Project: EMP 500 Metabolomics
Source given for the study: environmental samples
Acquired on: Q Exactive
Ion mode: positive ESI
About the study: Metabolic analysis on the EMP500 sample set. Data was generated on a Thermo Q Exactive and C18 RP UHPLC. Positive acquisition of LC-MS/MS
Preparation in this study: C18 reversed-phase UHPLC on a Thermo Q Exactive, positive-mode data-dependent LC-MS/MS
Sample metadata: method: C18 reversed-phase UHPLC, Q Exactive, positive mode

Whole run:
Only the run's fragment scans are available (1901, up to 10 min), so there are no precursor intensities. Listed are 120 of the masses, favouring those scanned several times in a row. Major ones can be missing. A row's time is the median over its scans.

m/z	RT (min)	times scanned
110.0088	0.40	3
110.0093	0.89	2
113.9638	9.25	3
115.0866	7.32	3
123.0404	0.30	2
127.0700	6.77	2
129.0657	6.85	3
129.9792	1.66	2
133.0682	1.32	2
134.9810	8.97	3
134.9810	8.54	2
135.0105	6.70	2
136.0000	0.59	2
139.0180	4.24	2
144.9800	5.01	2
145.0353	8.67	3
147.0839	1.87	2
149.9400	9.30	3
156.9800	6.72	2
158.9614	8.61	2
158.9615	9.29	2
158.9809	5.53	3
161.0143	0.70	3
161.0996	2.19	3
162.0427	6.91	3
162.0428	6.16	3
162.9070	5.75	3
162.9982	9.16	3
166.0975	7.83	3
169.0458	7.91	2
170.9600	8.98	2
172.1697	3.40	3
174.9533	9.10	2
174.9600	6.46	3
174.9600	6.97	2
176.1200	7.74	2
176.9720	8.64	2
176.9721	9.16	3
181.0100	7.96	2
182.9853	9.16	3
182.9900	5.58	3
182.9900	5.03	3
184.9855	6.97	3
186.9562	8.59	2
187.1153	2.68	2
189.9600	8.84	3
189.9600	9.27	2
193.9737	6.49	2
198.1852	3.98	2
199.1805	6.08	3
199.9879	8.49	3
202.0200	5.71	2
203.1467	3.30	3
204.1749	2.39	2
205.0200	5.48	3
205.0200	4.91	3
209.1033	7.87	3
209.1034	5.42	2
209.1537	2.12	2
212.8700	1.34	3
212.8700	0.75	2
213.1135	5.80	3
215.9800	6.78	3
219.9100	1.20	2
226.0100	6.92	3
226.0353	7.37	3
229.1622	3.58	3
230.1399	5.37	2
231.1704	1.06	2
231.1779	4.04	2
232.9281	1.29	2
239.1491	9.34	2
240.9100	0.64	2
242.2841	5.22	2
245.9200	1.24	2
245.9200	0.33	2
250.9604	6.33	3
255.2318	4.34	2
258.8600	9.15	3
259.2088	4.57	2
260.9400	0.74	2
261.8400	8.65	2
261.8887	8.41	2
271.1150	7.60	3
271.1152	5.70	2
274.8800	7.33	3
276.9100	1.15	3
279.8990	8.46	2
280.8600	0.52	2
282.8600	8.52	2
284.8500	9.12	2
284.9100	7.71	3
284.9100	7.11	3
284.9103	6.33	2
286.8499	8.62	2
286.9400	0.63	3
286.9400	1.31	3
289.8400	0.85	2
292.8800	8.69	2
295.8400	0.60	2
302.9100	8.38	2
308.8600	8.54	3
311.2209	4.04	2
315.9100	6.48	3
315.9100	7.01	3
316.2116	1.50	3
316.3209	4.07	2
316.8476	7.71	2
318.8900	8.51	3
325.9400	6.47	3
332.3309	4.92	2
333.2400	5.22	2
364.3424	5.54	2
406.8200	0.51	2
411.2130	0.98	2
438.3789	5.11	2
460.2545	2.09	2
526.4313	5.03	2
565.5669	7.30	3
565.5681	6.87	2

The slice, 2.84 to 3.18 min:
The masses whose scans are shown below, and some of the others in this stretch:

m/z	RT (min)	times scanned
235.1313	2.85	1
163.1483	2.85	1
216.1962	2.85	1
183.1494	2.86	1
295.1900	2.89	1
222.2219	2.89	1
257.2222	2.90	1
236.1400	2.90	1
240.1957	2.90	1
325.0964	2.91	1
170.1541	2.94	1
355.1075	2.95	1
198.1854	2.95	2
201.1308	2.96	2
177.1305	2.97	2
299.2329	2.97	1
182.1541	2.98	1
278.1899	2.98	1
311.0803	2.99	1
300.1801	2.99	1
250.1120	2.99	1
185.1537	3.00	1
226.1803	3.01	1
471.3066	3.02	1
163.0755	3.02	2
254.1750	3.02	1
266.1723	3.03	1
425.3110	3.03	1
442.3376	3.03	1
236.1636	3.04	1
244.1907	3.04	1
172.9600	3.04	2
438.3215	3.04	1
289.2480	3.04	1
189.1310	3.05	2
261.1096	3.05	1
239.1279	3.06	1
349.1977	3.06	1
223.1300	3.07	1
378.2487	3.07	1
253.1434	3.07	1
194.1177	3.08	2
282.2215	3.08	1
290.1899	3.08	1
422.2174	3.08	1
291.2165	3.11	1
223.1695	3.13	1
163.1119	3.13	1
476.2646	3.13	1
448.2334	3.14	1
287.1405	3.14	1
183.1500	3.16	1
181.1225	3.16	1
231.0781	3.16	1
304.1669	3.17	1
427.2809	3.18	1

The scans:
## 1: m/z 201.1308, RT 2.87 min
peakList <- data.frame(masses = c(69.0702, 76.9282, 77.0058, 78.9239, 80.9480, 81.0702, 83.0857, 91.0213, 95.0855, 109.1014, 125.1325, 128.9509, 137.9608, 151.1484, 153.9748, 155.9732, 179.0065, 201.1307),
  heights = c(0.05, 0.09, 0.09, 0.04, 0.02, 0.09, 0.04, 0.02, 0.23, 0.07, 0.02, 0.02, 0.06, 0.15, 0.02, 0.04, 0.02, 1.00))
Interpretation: The ion is C11H21OS+.
Fragment ions: 69.0702 C5H9+; 77.0058 C2H5OS+; 81.0702 C6H9+; 83.0857 C6H11+; 91.0213 C3H7OS+; 95.0855 C7H11+; 109.1014 C8H13+ (loss of C3H8OS); 125.1325 C9H17+ (loss of C2H4OS); 151.1484 C11H19+ (loss of H2OS); 201.1307 precursor

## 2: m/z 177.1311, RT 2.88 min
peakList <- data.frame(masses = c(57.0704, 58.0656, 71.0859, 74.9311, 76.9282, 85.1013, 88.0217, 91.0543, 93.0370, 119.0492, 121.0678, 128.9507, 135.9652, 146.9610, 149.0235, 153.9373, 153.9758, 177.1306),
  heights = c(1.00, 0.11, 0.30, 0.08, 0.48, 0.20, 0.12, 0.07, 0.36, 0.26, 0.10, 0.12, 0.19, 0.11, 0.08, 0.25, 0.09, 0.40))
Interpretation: Likely formula C9H20OS ([M+H]+, ion C9H21OS+).
Fragment ions: 57.0704 C4H9+; 71.0859 C5H11+; 85.1013 C6H13+ (loss of C3H8OS); 93.0370 C3H9OS+ (loss of C6H12); 121.0678 C5H13OS+ (loss of C4H8); 177.1306 precursor

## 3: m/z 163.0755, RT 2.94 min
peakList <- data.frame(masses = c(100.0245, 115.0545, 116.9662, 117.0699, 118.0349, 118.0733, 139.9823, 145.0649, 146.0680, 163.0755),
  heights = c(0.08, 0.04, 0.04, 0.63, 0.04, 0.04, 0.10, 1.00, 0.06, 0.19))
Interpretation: Likely formula C10H10O2 ([M+H]+, ion C10H11O2+).
Fragment ions: 117.0699 C9H9+ (loss of CH2O2); 145.0649 C10H9O+ (loss of H2O); 163.0755 precursor

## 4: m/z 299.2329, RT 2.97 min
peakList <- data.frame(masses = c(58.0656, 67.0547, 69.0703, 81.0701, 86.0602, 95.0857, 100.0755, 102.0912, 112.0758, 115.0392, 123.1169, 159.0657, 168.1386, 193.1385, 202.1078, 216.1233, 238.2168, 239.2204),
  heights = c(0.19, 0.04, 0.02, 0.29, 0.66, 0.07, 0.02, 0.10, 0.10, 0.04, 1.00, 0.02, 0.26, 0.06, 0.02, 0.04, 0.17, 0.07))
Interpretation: Tentative composition C16H31N2O3+. Another ion of the same compound would help confirm this.
Fragment ions: 58.0656 C3H8N+; 81.0701 C6H9+; 86.0602 C4H8NO+; 95.0857 C7H11+; 102.0912 C5H12NO+; 112.0758 C6H10NO+; 115.0392 C5H7O3+; 123.1169 C9H15+; 168.1386 C10H18NO+; 238.2168 C15H28NO+ (loss of CH3NO2)

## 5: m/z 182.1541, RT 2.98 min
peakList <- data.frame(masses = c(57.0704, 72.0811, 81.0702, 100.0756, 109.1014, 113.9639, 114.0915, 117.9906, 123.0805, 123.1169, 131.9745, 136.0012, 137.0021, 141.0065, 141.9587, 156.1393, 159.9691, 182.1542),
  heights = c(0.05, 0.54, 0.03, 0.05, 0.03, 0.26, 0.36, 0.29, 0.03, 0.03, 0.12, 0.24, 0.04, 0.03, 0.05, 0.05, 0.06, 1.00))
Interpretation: The ion is C11H20NO+. Another ion of the same compound would help confirm this.

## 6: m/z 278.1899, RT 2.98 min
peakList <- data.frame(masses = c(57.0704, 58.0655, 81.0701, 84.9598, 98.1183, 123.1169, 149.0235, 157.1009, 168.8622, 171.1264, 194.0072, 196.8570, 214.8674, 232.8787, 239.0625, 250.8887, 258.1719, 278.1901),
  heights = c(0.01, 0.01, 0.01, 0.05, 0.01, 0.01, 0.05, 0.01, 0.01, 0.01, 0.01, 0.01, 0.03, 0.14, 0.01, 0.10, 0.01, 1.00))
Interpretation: Tentative composition C20H24N+. This scan alone may not settle the call.

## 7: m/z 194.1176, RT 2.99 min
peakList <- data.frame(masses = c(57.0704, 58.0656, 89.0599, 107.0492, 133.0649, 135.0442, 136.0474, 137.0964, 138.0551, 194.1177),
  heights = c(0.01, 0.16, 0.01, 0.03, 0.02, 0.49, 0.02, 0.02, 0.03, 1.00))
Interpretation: Likely formula C11H16NO2 ([M]+, ion C11H16NO2+).
Fragment ions: 58.0656 C3H8N+; 107.0492 C7H7O+ (loss of C4H9NO); 133.0649 C9H9O+ (loss of C2H7NO); 135.0442 C8H7O2+ (loss of C3H9N); 138.0551 C7H8NO2+ (loss of C4H8); 194.1177 precursor
Structure candidates for C11H16NO2 [M]+, most likely first: (4-carboxyphenyl)methyl-trimethylazanium, C[N+](C)(C)Cc1ccc(C(=O)O)cc1 (0.57); (3-carboxyphenyl)methyl-trimethylazanium, C[N+](C)(C)Cc1cccc(C(=O)O)c1 (0.06); not listed (0.37)

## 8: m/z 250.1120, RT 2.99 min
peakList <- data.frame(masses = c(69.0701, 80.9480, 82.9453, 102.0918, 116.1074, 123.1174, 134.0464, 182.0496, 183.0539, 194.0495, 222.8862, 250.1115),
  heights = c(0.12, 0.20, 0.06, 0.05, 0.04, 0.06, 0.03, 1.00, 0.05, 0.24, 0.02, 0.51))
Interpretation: [M+H]+ of C11H15N5S; best candidate, uncertain: N-(3-methylbut-2-enyl)-2-methylsulfanyl-7H-purin-6-amine, CSc1nc(NCC=C(C)C)c2[nH]cnc2n1.
Fragment ions: 69.0701 C5H9+; 182.0496 C6H8N5S+ (loss of C5H8); 194.0495 C7H8N5S+ (loss of C4H8); 250.1115 precursor
Structure candidates for C11H15N5S [M+H]+, most likely first: N-(3-methylbut-2-enyl)-2-methylsulfanyl-7H-purin-6-amine, CSc1nc(NCC=C(C)C)c2[nH]cnc2n1 (0.59); not listed (0.41)

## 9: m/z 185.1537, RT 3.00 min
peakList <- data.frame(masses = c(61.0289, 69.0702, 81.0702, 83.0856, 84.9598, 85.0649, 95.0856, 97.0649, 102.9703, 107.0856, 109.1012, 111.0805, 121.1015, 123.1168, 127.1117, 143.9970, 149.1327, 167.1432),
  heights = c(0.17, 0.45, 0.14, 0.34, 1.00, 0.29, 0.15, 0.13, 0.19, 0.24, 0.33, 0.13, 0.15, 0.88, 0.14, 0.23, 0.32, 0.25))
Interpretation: Likely formula C11H20O2 ([M+H]+, ion C11H21O2+).
Fragment ions: 61.0289 C2H5O2+; 69.0702 C5H9+; 81.0702 C6H9+; 83.0856 C6H11+; 85.0649 C5H9O+; 95.0856 C7H11+ (loss of C4H10O2); 97.0649 C6H9O+ (loss of C5H12O); 107.0856 C8H11+; 109.1012 C8H13+ (loss of C3H8O2); 111.0805 C7H11O+ (loss of C4H10O); 121.1015 C9H13+; 123.1168 C9H15+ (loss of C2H6O2); 127.1117 C8H15O+ (loss of C3H6O); 149.1327 C11H17+ (loss of 2 H2O); 167.1432 C11H19O+ (loss of H2O)

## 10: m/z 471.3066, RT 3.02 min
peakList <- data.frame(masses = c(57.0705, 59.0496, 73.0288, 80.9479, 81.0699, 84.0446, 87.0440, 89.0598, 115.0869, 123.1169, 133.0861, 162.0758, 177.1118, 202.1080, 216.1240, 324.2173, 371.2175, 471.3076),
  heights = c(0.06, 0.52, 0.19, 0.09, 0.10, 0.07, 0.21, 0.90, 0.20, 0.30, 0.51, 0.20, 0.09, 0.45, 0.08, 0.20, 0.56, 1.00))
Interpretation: Tentative composition C24H43N2O7+.
Fragment ions: 57.0705 C4H9+; 59.0496 C3H7O+; 73.0288 C3H5O2+; 81.0699 C6H9+; 84.0446 C4H6NO+; 87.0440 C4H7O2+; 115.0869 C5H11N2O+; 123.1169 C9H15+; 162.0758 C6H12NO4+; 202.1080 C9H16NO4+; 216.1240 C10H18NO4+; 324.2173 C18H30NO4+; 371.2175 C18H31N2O6+; 471.3076 precursor

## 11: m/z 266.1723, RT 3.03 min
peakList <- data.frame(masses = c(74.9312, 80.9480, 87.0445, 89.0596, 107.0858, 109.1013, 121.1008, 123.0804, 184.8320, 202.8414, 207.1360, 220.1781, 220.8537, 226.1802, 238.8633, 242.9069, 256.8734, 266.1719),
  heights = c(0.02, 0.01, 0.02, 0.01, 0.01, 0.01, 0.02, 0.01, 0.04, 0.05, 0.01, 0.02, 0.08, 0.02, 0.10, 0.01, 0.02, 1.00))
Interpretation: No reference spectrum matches. Formula: undetermined. Low-mass fragments fit 109.1013 C8H13+, 89.0596 C4H9O2+, 87.0445 C4H7O2+.

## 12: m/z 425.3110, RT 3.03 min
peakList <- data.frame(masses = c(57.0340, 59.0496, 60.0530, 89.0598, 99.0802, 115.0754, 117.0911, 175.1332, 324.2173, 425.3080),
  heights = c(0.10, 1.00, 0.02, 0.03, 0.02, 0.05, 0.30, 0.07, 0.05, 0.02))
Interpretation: C21H44O8, seen as [M+H]+. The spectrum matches PPG (7), CC(O)COC(C)COC(C)COC(C)COC(C)COC(C)COC(C)CO (MSI level 2). Class: Organic oxygen compounds > Organooxygen compounds.
Fragment ions: 57.0340 C3H5O+; 59.0496 C3H7O+; 89.0598 C4H9O2+; 99.0802 C6H11O+; 115.0754 C6H11O2+; 117.0911 C6H13O2+; 175.1332 C9H19O3+; 425.3080 precursor

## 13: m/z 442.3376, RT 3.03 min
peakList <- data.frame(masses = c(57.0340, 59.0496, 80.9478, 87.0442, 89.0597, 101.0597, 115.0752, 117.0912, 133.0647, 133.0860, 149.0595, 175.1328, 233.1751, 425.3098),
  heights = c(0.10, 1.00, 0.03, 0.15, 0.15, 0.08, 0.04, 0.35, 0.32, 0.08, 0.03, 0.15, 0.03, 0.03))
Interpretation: Elutes with scan 12, and the two masses fit one molecule, C21H44O8, as [M+H]+ there and [M+NH4]+ here. Likely PPG (7), CC(O)COC(C)COC(C)COC(C)COC(C)COC(C)COC(C)CO (C21H44O8, [M+NH4]+). Class: Organooxygen compounds.
Fragment ions: 57.0340 C3H5O+; 59.0496 C3H7O+; 87.0442 C4H7O2+; 89.0597 C4H9O2+; 101.0597 C5H9O2+; 117.0912 C6H13O2+; 133.0647 C9H9O+; 133.0860 C6H13O3+; 175.1328 C9H19O3+
Structure candidates for C21H44O8 [M+NH4]+, most likely first: PPG (7), CC(O)COC(C)COC(C)COC(C)COC(C)COC(C)COC(C)CO (0.81); CC(O)COCC(C)OCC(C)OCC(C)OCC(C)OCC(C)OCC(C)O (0.03); not listed (0.16)

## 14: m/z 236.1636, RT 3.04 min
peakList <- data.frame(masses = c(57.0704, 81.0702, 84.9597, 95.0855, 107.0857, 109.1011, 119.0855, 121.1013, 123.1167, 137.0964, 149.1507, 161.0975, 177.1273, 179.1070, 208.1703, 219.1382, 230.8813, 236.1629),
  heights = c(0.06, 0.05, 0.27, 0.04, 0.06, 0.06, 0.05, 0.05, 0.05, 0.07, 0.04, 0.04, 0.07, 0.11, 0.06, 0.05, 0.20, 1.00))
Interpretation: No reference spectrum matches. Formula: undetermined. Losses from the precursor: NH3 to 219.1382. Low-mass fragments fit 137.0964 C9H13O+, 123.1167 C9H15+, 121.1013 C9H13+, 119.0855 C9H11+, 109.1011 C8H13+, 107.0857 C8H11+, 95.0855 C7H11+, 81.0702 C6H9+, 57.0704 C4H9+.

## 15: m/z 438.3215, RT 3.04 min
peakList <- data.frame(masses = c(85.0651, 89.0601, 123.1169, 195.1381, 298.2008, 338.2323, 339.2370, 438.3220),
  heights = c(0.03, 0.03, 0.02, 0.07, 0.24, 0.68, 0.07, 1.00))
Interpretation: Tentative composition C25H44NO5+. This scan alone may not settle the call.
Fragment ions: 85.0651 C5H9O+; 195.1381 C12H19O2+; 298.2008 C16H28NO4+; 338.2323 C19H32NO4+; 438.3220 precursor

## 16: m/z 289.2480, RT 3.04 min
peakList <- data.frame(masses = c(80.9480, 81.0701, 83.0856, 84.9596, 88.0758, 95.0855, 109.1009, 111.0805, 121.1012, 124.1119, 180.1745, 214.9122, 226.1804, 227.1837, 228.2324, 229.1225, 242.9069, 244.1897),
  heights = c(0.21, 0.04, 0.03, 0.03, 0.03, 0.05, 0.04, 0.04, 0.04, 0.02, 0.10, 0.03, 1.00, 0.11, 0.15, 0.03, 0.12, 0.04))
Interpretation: Likely formula C15H29NO3 ([M+NH4]+, ion C15H33N2O3+).
Fragment ions: 81.0701 C6H9+; 95.0855 C7H11+; 109.1009 C8H13+; 111.0805 C7H11O+; 180.1745 C12H22N+; 226.1804 C13H24NO2+; 228.2324 C14H30NO+ (loss of CH3NO2); 244.1897 C13H26NO3+ (loss of C2H7N)
Structure candidates for C15H29NO3 [M+NH4]+, most likely first: CN(C)C(=O)CCCCCCCCCCCC(=O)O (in silico) (0.06); CCNC(=O)CCCCCCCCCCCC(=O)O (in silico) (0.05); N-Dodecanoyl-N-methylglycine, CCCCCCCCCCCC(=O)N(C)CC(=O)O (0.05); Gly-C13:0, CCCCCCCCCCCCC(=O)NCC(=O)O (0.05); not listed (0.79)

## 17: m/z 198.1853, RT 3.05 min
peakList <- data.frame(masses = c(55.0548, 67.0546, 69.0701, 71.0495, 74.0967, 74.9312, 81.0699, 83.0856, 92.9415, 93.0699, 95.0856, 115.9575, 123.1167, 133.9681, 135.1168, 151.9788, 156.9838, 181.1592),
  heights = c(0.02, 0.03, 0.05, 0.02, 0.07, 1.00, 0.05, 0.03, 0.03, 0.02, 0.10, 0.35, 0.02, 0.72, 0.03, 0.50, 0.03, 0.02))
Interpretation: The ion is C12H24NO+. This scan alone may not settle the call. Some main peaks are unassigned, so the spectrum may be mixed.

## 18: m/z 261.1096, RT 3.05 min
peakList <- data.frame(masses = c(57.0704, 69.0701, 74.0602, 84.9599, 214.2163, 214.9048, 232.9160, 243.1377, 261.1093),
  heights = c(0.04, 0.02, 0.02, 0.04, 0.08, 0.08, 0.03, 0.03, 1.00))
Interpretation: Tentative composition C13H18NaO4+. This scan alone may not settle the call.

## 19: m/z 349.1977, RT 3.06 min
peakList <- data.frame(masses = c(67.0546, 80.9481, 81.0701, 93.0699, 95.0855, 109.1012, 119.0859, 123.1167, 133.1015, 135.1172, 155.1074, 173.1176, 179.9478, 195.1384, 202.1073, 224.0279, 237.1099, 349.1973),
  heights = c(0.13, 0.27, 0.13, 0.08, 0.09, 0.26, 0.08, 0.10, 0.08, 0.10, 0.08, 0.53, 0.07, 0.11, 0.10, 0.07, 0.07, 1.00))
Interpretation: Tentative composition C18H30NaO5+. Another ion of the same compound would help confirm this.
Fragment ions: 67.0546 C5H7+; 81.0701 C6H9+; 93.0699 C7H9+; 95.0855 C7H11+; 109.1012 C8H13+; 119.0859 C9H11+; 123.1167 C9H15+; 133.1015 C10H13+; 135.1172 C10H15+; 155.1074 C9H15O2+; 173.1176 C9H17O3+; 195.1384 C12H19O2+; 237.1099 C11H18NaO4+; 349.1973 precursor

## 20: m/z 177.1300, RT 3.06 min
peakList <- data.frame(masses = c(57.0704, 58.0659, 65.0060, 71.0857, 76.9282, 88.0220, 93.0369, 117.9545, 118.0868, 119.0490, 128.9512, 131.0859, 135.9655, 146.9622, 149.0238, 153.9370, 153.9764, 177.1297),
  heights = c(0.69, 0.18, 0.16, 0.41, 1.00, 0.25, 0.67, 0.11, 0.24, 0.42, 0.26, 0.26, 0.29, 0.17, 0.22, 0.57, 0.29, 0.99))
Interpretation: Likely formula C9H20OS ([M+H]+, ion C9H21OS+). Some main peaks are unassigned, so the spectrum may be mixed.

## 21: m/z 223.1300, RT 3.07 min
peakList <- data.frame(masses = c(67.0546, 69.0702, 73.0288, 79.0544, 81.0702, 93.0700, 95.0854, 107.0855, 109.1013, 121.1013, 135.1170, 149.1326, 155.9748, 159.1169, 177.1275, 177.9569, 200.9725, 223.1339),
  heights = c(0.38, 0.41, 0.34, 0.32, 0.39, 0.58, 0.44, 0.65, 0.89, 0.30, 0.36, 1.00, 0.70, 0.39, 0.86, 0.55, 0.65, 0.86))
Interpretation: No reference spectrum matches. Formula: undetermined. Low-mass fragments fit 109.1013 C8H13+, 95.0854 C7H11+, 81.0702 C6H9+, 73.0288 C3H5O2+, 69.0702 C5H9+, 67.0546 C5H7+.

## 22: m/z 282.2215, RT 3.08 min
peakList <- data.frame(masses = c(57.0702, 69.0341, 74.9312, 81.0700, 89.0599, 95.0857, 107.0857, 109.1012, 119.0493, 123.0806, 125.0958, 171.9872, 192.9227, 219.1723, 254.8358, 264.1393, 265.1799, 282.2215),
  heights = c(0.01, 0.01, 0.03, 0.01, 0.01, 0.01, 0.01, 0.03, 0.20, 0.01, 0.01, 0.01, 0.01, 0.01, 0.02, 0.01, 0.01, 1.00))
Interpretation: Tentative composition C20H28N+. Another ion of the same compound would help confirm this.

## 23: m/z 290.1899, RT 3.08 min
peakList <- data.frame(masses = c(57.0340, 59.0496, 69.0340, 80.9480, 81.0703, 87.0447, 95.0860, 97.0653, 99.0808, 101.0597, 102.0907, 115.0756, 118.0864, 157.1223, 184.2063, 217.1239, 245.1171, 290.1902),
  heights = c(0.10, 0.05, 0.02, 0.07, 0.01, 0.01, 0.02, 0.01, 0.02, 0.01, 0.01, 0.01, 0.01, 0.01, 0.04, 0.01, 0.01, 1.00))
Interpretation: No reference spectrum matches. Formula: undetermined. Low-mass fragments fit 118.0864 C5H12NO2+, 115.0756 C6H11O2+, 99.0808 C6H11O+, 97.0653 C6H9O+, 95.0860 C7H11+, 87.0447 C4H7O2+, 81.0703 C6H9+, 69.0340 C4H5O+, 59.0496 C3H7O+, 57.0340 C3H5O+.

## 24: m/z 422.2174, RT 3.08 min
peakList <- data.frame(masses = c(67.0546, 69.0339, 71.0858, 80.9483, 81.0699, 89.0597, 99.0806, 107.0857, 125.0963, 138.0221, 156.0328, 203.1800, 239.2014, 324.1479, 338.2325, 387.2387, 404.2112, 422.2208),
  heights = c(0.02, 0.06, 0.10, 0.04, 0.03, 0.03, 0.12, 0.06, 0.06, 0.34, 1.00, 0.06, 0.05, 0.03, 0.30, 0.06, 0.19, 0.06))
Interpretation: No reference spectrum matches. Formula: undetermined. Low-mass fragments fit 107.0857 C8H11+, 71.0858 C5H11+, 69.0339 C4H5O+.

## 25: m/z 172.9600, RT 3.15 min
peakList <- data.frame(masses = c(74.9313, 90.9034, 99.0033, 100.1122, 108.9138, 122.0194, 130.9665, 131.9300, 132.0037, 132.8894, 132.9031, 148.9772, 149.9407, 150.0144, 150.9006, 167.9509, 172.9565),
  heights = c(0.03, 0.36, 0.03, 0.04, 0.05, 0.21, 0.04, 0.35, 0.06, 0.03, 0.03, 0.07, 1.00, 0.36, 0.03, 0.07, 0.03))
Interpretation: Reads as inorganic or metal-containing ion.

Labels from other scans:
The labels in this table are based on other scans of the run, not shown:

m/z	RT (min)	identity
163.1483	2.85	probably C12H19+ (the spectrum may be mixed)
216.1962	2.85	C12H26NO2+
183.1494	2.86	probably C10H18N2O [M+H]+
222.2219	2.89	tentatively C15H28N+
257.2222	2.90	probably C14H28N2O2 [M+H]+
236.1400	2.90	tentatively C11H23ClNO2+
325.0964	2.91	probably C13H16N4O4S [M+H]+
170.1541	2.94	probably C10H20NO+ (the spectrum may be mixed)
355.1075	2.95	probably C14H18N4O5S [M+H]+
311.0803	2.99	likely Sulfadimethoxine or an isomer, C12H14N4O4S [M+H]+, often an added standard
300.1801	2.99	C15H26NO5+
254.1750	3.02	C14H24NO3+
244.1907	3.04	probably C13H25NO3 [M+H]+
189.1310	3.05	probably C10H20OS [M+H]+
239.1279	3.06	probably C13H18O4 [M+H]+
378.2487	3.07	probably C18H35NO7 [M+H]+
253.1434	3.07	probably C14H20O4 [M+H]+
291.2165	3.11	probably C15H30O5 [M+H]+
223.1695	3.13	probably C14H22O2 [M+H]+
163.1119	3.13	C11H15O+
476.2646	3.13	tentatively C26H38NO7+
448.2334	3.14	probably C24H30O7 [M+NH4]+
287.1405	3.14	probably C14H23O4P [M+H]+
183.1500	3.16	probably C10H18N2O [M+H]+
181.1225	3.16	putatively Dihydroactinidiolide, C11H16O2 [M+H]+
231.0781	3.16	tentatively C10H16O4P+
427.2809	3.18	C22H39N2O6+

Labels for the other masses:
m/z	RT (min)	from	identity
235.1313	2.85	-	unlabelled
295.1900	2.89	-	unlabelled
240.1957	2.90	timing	probably [M+H-NH3]+ of the molecule that gives 257.2222 (C14H28N2O2)
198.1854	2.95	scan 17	probably C12H24NO+ (the spectrum may be mixed)
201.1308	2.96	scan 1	C11H21OS+
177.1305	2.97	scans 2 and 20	probably C9H20OS [M+H]+
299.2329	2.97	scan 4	tentatively C16H31N2O3+
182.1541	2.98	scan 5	probably C11H20NO+
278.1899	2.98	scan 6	tentatively C20H24N+
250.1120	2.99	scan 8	tentatively N-(3-methylbut-2-enyl)-2-methylsulfanyl-7H-purin-6-amine, C11H15N5S [M+H]+
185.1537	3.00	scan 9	probably C11H20O2 [M+H]+
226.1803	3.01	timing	probably [M+H-H2O]+ of the molecule that gives 244.1907 (C13H25NO3)
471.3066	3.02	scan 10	tentatively C24H43N2O7+
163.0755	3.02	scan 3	probably C10H10O2 [M+H]+
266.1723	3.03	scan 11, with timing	probably [M+Na]+ of the molecule that gives 244.1907 (C13H25NO3)
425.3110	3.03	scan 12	putatively PPG (7), C21H44O8 [M+H]+, usually a lab contaminant
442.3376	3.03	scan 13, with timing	probably [M+NH4]+ of the molecule that gives 425.3110 (putatively PPG (7)), usually a lab contaminant
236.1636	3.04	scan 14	unlabelled
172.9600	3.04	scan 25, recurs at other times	probably an inorganic or metal-containing ion (perhaps background, or a peak's tail)
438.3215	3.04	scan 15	tentatively C25H44NO5+
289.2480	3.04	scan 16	probably C15H29NO3 [M+NH4]+
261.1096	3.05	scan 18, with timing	probably [M+Na]+ of the molecule that gives 239.1279 (C13H18O4)
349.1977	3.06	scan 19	tentatively C18H30NaO5+
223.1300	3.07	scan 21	unlabelled
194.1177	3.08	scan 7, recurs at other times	probably C11H16NO2 [M]+ (perhaps background, or a peak's tail)
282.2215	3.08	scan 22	tentatively C20H28N+
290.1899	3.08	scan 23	unlabelled
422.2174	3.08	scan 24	unlabelled
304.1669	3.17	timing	probably [M+NH4]+ of the molecule that gives 287.1405 (C14H23O4P)

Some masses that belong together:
- At 2.90 min, 2 masses probably come from one molecule, C14H28N2O2: 257.2222 [M+H]+ and 240.1957 [M+H-NH3]+.
- At 3.03 min, 2 masses probably come from one molecule, putatively PPG (7) (C21H44O8), usually a lab contaminant: 425.3110 [M+H]+ and 442.3376 [M+NH4]+.
- At 3.04 min, 3 masses probably come from one molecule, C13H25NO3: 244.1907 [M+H]+, 266.1723 [M+Na]+ and 226.1803 [M+H-H2O]+.
- At 3.06 min, 2 masses probably come from one molecule, C13H18O4: 239.1279 [M+H]+ and 261.1096 [M+Na]+.
- At 3.14 min, 2 masses probably come from one molecule, C14H23O4P: 287.1405 [M+H]+ and 304.1669 [M+NH4]+.